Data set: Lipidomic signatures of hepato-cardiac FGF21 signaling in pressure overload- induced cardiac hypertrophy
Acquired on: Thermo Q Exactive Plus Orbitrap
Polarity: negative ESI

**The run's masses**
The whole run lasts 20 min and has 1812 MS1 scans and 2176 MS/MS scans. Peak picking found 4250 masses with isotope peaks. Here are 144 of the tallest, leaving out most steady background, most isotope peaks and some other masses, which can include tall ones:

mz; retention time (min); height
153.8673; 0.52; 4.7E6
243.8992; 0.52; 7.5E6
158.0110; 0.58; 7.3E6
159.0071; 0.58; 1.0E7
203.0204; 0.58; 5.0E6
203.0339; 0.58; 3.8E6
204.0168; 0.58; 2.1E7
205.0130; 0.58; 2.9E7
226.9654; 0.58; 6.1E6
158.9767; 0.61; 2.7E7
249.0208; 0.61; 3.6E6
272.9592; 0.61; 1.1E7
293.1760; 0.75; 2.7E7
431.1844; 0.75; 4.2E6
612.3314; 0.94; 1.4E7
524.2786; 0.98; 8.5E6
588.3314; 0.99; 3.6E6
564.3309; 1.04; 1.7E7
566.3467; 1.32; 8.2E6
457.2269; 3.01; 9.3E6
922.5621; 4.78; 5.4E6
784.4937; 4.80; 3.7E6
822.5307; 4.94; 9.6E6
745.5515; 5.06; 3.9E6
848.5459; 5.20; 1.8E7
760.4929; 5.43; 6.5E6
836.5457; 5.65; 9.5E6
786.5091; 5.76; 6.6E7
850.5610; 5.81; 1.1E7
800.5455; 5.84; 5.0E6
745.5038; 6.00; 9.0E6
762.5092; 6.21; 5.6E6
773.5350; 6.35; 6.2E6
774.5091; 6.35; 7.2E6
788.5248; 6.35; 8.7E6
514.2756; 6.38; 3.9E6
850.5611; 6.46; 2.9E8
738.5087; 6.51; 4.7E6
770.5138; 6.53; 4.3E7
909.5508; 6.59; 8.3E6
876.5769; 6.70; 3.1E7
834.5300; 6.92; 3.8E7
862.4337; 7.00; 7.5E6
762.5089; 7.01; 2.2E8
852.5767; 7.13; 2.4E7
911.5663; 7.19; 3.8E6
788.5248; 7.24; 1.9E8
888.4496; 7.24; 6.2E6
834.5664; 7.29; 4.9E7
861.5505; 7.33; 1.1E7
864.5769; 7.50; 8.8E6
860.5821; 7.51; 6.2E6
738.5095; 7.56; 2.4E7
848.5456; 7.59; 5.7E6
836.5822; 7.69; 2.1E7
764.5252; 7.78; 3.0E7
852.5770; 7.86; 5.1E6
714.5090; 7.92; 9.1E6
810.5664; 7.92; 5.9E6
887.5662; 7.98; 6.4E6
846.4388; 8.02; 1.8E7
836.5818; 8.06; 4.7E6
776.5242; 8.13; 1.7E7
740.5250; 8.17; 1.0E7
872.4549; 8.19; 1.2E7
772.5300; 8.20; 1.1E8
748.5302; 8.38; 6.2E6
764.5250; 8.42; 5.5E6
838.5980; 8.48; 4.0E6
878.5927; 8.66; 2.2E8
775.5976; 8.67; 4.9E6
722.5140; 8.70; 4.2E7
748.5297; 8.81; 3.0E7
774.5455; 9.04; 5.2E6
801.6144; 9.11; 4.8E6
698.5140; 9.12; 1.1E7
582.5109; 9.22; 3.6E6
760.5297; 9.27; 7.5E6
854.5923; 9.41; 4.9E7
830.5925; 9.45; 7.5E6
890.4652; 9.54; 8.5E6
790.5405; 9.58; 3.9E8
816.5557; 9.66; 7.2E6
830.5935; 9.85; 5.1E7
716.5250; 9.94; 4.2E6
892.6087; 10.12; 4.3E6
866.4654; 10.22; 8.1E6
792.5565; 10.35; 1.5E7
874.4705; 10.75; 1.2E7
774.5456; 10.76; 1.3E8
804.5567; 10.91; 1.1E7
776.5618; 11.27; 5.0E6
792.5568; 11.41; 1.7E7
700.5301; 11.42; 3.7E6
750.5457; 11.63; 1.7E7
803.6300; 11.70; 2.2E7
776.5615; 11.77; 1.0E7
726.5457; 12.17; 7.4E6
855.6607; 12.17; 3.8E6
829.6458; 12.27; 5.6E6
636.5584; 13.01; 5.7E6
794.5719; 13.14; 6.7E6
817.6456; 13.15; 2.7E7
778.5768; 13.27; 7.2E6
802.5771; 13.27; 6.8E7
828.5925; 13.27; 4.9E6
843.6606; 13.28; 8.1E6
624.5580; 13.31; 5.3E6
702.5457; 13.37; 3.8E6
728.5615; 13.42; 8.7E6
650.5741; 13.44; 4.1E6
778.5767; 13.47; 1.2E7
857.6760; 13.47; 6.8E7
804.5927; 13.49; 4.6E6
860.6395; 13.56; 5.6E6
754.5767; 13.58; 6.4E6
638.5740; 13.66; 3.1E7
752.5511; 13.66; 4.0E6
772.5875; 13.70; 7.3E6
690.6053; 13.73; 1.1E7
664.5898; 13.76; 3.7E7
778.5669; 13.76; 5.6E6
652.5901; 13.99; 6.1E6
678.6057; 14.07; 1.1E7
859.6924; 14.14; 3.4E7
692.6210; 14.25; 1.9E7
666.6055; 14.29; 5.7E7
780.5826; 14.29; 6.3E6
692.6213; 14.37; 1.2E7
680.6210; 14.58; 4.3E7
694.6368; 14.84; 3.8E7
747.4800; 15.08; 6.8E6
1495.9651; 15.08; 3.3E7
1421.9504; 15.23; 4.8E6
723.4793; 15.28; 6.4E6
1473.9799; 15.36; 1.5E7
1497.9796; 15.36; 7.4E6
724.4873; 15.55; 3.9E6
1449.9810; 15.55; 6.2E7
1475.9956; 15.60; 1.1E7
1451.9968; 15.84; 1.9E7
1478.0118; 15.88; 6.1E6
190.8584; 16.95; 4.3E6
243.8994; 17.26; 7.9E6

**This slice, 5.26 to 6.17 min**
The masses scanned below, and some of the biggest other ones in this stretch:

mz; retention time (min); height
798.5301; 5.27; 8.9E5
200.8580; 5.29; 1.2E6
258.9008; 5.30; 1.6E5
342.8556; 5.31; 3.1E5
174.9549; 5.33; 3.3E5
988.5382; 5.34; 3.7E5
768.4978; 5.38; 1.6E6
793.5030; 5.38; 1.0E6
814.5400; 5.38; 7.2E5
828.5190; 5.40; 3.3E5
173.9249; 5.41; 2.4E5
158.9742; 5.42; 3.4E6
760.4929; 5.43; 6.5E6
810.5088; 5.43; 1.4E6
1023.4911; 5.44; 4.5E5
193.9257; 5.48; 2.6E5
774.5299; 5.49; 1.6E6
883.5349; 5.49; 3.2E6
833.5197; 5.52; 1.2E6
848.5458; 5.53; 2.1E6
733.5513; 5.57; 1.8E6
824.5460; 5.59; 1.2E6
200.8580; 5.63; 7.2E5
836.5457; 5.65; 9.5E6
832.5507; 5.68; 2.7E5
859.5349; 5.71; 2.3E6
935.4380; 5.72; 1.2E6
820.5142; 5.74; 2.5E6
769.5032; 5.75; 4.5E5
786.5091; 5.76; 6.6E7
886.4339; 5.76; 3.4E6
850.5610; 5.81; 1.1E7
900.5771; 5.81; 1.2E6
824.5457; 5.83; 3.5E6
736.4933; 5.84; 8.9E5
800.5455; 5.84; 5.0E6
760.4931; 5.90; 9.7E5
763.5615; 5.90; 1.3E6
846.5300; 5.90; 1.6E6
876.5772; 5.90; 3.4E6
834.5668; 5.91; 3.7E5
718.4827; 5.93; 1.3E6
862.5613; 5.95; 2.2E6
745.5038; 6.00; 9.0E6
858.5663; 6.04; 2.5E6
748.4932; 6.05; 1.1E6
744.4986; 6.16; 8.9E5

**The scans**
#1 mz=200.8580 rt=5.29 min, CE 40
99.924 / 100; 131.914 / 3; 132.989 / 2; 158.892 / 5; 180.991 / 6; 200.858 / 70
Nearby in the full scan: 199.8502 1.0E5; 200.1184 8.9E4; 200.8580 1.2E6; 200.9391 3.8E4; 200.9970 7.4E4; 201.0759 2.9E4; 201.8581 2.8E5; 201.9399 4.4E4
Reads as inorganic or metal-containing ion.

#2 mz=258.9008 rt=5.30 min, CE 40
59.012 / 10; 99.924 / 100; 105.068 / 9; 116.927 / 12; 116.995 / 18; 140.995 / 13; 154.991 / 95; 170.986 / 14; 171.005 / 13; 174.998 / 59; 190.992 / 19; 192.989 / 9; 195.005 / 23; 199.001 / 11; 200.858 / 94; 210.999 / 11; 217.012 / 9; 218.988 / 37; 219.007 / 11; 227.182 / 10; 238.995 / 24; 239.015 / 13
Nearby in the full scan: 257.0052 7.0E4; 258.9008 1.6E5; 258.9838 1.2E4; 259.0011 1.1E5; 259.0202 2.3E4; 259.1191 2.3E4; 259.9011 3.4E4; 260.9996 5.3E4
Reads as inorganic or metal-containing ion. A better scan would help confirm this. The spectrum may be mixed.

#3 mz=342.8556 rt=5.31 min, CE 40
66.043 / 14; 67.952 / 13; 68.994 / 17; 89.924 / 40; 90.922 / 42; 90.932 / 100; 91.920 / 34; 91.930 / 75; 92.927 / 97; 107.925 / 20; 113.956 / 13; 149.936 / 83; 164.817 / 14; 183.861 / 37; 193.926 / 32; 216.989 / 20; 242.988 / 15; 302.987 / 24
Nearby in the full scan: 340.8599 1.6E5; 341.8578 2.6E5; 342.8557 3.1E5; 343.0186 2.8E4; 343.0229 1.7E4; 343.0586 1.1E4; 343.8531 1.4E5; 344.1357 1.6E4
Reads as inorganic or metal-containing ion.

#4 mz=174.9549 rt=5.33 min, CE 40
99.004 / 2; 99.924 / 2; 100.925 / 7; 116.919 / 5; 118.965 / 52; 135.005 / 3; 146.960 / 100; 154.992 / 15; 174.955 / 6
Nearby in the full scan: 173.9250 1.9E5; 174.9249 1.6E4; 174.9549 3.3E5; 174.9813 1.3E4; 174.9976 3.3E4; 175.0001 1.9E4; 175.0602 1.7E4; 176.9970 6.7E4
Reads as inorganic or metal-containing ion.

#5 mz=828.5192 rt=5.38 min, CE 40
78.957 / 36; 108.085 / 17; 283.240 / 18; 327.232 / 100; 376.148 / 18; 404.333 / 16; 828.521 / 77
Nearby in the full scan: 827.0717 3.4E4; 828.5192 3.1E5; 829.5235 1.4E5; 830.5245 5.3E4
Tentatively the lipid PE 42:9;O (C47H76NO9P, [M-H]-). A better scan would help confirm this.
Fragment ions:
327.232: C22H31O2-
404.333: C29H42N-
828.521: precursor

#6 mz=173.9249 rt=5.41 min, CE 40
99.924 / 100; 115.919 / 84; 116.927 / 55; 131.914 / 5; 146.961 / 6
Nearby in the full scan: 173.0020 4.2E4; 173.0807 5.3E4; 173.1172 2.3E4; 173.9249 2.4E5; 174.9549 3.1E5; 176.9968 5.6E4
Reads as metal adduct ion.

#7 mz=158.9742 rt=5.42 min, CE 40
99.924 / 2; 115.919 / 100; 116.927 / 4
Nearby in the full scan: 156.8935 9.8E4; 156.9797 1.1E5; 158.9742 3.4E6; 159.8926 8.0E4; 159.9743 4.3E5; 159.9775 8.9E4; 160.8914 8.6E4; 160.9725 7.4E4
Reads as inorganic or metal-containing ion.

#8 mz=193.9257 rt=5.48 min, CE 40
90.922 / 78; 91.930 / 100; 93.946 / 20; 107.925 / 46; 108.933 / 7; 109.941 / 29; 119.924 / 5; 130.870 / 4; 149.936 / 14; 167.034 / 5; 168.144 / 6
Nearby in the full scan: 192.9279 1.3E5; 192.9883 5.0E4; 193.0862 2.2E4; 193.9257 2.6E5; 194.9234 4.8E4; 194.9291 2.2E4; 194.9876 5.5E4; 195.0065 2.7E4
Reads as inorganic or metal-containing ion.

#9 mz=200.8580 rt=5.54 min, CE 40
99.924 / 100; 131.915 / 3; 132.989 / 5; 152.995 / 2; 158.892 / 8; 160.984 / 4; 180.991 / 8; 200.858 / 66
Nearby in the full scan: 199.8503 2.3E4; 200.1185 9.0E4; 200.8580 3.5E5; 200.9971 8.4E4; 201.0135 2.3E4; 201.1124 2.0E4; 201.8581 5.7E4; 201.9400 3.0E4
Reads as inorganic or metal-containing ion.

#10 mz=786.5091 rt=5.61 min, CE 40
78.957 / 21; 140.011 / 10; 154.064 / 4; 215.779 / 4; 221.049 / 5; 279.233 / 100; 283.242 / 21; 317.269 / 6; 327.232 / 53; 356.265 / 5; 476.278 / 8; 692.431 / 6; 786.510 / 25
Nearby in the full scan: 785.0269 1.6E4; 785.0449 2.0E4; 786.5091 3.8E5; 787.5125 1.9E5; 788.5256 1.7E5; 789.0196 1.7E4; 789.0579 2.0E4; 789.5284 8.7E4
Fragments are those of a phosphatidylethanolamine. Mass fits PE 18:2_22:6, C45H74NO8P, as [M-H]-. Chain lengths come from the fragments; sn-positions and double-bond positions are open.
Fragment ions:
140.011: C2H7NO4P-
154.064: C4H13NO3P-
279.233: C18H31O2-
283.242: C21H31-
317.269: C18H37O4-
327.232: C22H31O2-
476.278: C23H43NO7P-
692.431: C38H63NO8P- loss of C7H10
786.510: precursor

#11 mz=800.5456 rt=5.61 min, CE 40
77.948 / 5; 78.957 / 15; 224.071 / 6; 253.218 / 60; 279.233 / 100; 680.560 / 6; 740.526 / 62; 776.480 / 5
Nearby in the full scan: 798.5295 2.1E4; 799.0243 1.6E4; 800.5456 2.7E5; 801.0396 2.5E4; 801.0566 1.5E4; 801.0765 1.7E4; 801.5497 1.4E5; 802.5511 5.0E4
Level 3: PC 16:1_18:2 | C42H78NO8P | [M+HCOO]-. Double-bond positions are not determined.
Fragment ions:
224.071: C14H10NO2-
253.218: C16H29O2-
279.233: C18H31O2-

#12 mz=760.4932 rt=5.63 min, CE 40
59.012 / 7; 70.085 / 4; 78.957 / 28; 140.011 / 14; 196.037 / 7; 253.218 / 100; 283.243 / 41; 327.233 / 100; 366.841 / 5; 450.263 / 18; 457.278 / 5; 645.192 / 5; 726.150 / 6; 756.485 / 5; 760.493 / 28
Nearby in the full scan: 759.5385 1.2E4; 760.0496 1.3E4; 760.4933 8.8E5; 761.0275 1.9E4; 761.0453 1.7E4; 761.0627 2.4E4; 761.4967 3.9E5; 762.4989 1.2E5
Fragments are those of a phosphatidylethanolamine. Mass fits PE 16:1_22:6, C43H72NO8P, as [M-H]-. Double-bond positions are not determined.
Fragment ions:
140.011: C2H7NO4P-
196.037: C5H11NO5P-
253.218: C16H29O2-
283.243: C21H31-
327.233: C22H31O2-
450.263: C21H41NO7P-
760.493: precursor

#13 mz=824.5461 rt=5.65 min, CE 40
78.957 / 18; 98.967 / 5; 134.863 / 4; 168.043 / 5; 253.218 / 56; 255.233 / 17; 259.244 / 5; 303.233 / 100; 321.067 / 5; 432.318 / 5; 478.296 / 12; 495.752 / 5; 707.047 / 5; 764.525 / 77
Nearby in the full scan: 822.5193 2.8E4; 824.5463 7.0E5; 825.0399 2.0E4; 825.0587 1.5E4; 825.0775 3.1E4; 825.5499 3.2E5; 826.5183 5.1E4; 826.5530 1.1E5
The fragments point to phosphatidylcholine: PC 16:1_20:4, C44H78NO8P, [M+HCOO]-. Chain lengths come from the fragments; sn-positions and double-bond positions are open.
Fragment ions:
168.043: C4H11NO4P-
253.218: C16H29O2-
255.233: C16H31O2-
303.233: C20H31O2-

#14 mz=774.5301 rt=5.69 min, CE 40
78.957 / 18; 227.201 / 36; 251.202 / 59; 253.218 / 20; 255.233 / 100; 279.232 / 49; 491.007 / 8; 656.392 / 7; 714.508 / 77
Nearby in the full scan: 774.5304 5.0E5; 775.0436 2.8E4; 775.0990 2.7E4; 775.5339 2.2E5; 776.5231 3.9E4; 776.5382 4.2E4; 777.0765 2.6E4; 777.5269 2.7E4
phosphatidylcholine; PC 32:2; C40H76NO8P; [M+HCOO]-. Sum composition; the individual chains are not resolved.
Fragment ions:
227.201: C14H27O2-
251.202: C16H27O2-
253.218: C16H29O2-
255.233: C16H31O2-
279.232: C18H31O2-
714.508: C39H73NO8P- loss of C2H4O2

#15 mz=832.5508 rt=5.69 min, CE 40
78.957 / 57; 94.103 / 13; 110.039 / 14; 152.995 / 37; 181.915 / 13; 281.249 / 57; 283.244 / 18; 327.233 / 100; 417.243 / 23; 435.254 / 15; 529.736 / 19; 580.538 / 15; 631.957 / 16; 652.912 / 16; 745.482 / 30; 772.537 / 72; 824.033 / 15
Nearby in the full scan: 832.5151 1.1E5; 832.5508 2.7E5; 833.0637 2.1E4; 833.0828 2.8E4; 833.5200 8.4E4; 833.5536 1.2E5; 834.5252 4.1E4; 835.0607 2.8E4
Tentative composition C47H79NO9P-. This ion alone may not settle the call.
Fragment ions:
152.995: C3H6O5P-
281.249: C18H33O2-
327.233: C22H31O2-
417.243: C28H33O3-
435.254: C28H35O4-
745.482: C43H70O8P- loss of C4H9NO

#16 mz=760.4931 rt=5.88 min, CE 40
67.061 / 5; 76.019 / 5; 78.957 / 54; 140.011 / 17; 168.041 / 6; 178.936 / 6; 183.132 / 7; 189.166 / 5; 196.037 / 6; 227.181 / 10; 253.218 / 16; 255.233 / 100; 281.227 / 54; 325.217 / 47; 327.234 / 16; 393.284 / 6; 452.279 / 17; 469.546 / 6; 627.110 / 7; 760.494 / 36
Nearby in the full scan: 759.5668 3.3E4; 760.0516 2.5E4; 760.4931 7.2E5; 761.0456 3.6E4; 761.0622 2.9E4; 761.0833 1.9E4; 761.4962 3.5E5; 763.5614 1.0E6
Ion C43H71NO8P-, likely [M-H]- of C43H72NO8P; structure open.
Fragment ions:
140.011: C6H4O4-•
189.166: C14H21-
196.037: C5H11NO5P-
227.181: C17H23-
255.233: C16H31O2-
281.227: C21H29-
325.217: C22H29O2-
452.279: C28H38NO4-
760.494: precursor

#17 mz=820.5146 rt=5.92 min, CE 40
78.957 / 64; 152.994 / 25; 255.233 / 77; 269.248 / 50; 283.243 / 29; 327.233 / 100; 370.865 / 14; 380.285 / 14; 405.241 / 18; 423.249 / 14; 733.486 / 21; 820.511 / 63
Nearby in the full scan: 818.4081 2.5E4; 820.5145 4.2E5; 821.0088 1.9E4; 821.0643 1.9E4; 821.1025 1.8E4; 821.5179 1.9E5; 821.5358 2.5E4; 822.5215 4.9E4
Lipid PS 39:6 (C45H76NO10P, [M-H]-); chains and positions are not fixed.
Fragment ions:
255.233: C16H31O2-
269.248: C17H33O2-
283.243: C21H31-
327.233: C22H31O2-
405.241: C20H38O6P-
820.511: precursor

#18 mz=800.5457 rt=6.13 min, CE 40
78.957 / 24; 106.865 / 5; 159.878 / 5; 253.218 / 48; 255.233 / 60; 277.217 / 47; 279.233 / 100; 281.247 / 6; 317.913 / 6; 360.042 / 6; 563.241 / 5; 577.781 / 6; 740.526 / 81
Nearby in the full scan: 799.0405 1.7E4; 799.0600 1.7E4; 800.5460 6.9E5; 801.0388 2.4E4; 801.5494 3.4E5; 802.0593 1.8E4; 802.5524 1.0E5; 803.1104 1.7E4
Fragments are those of a phosphatidylcholine. Mass fits PC 34:3, C42H78NO8P, as [M+HCOO]-.
Fragment ions:
255.233: C16H31O2-
277.217: C18H29O2-
279.233: C18H31O2-
281.247: C18H33O2-

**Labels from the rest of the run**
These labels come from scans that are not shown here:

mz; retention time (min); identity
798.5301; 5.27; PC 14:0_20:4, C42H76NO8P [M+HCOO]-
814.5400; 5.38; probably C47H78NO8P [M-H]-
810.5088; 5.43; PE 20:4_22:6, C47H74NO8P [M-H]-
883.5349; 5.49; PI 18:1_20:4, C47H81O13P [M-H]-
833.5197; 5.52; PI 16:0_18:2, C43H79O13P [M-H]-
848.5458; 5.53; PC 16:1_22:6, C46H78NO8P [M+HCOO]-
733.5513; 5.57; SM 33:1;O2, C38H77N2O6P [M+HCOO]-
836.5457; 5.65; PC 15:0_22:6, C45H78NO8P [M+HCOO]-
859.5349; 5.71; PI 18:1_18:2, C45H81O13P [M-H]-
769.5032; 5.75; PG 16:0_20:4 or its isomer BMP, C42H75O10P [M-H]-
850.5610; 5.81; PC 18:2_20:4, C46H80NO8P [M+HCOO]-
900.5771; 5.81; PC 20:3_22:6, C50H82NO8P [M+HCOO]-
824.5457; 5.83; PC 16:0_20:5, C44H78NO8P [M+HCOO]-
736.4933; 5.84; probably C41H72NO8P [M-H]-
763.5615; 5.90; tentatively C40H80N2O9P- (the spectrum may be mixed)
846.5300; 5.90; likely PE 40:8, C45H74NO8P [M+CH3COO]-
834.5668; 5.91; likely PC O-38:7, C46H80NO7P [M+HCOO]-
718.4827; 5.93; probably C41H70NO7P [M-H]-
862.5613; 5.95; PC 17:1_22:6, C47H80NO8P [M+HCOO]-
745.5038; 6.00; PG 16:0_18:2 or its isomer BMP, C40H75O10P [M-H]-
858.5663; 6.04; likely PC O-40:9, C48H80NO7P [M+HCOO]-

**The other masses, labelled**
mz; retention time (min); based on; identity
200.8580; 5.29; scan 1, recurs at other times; probably an inorganic or metal-containing ion (perhaps background, or a peak's tail)
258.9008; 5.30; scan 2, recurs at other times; probably an inorganic or metal-containing ion (perhaps background, or a peak's tail)
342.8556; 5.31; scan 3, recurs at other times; probably an inorganic or metal-containing ion (perhaps background, or a peak's tail)
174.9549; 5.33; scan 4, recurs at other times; probably an inorganic or metal-containing ion (perhaps background, or a peak's tail)
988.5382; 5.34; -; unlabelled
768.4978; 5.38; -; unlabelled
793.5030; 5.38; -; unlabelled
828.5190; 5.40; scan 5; tentatively PE 42:9;O, C47H76NO9P [M-H]-
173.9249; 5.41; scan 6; probably a metal adduct ion
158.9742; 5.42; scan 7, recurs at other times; probably an inorganic or metal-containing ion (perhaps background, or a peak's tail)
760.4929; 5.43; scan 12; PE 16:1_22:6, C43H72NO8P [M-H]-
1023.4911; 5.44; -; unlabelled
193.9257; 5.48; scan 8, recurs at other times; probably an inorganic or metal-containing ion (perhaps background, or a peak's tail)
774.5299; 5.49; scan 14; PC 32:2, C40H76NO8P [M+HCOO]-
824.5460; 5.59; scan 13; PC 16:1_20:4, C44H78NO8P [M+HCOO]-
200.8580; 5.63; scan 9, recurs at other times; probably an inorganic or metal-containing ion (perhaps background, or a peak's tail)
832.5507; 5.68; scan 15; tentatively C47H79NO9P-
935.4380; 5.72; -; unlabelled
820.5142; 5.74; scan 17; PS 39:6, C45H76NO10P [M-H]-
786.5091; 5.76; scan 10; PE 18:2_22:6, C45H74NO8P [M-H]-
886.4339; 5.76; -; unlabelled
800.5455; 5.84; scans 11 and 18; PC 16:1_18:2, C42H78NO8P [M+HCOO]-
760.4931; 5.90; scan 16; probably C43H72NO8P [M-H]-
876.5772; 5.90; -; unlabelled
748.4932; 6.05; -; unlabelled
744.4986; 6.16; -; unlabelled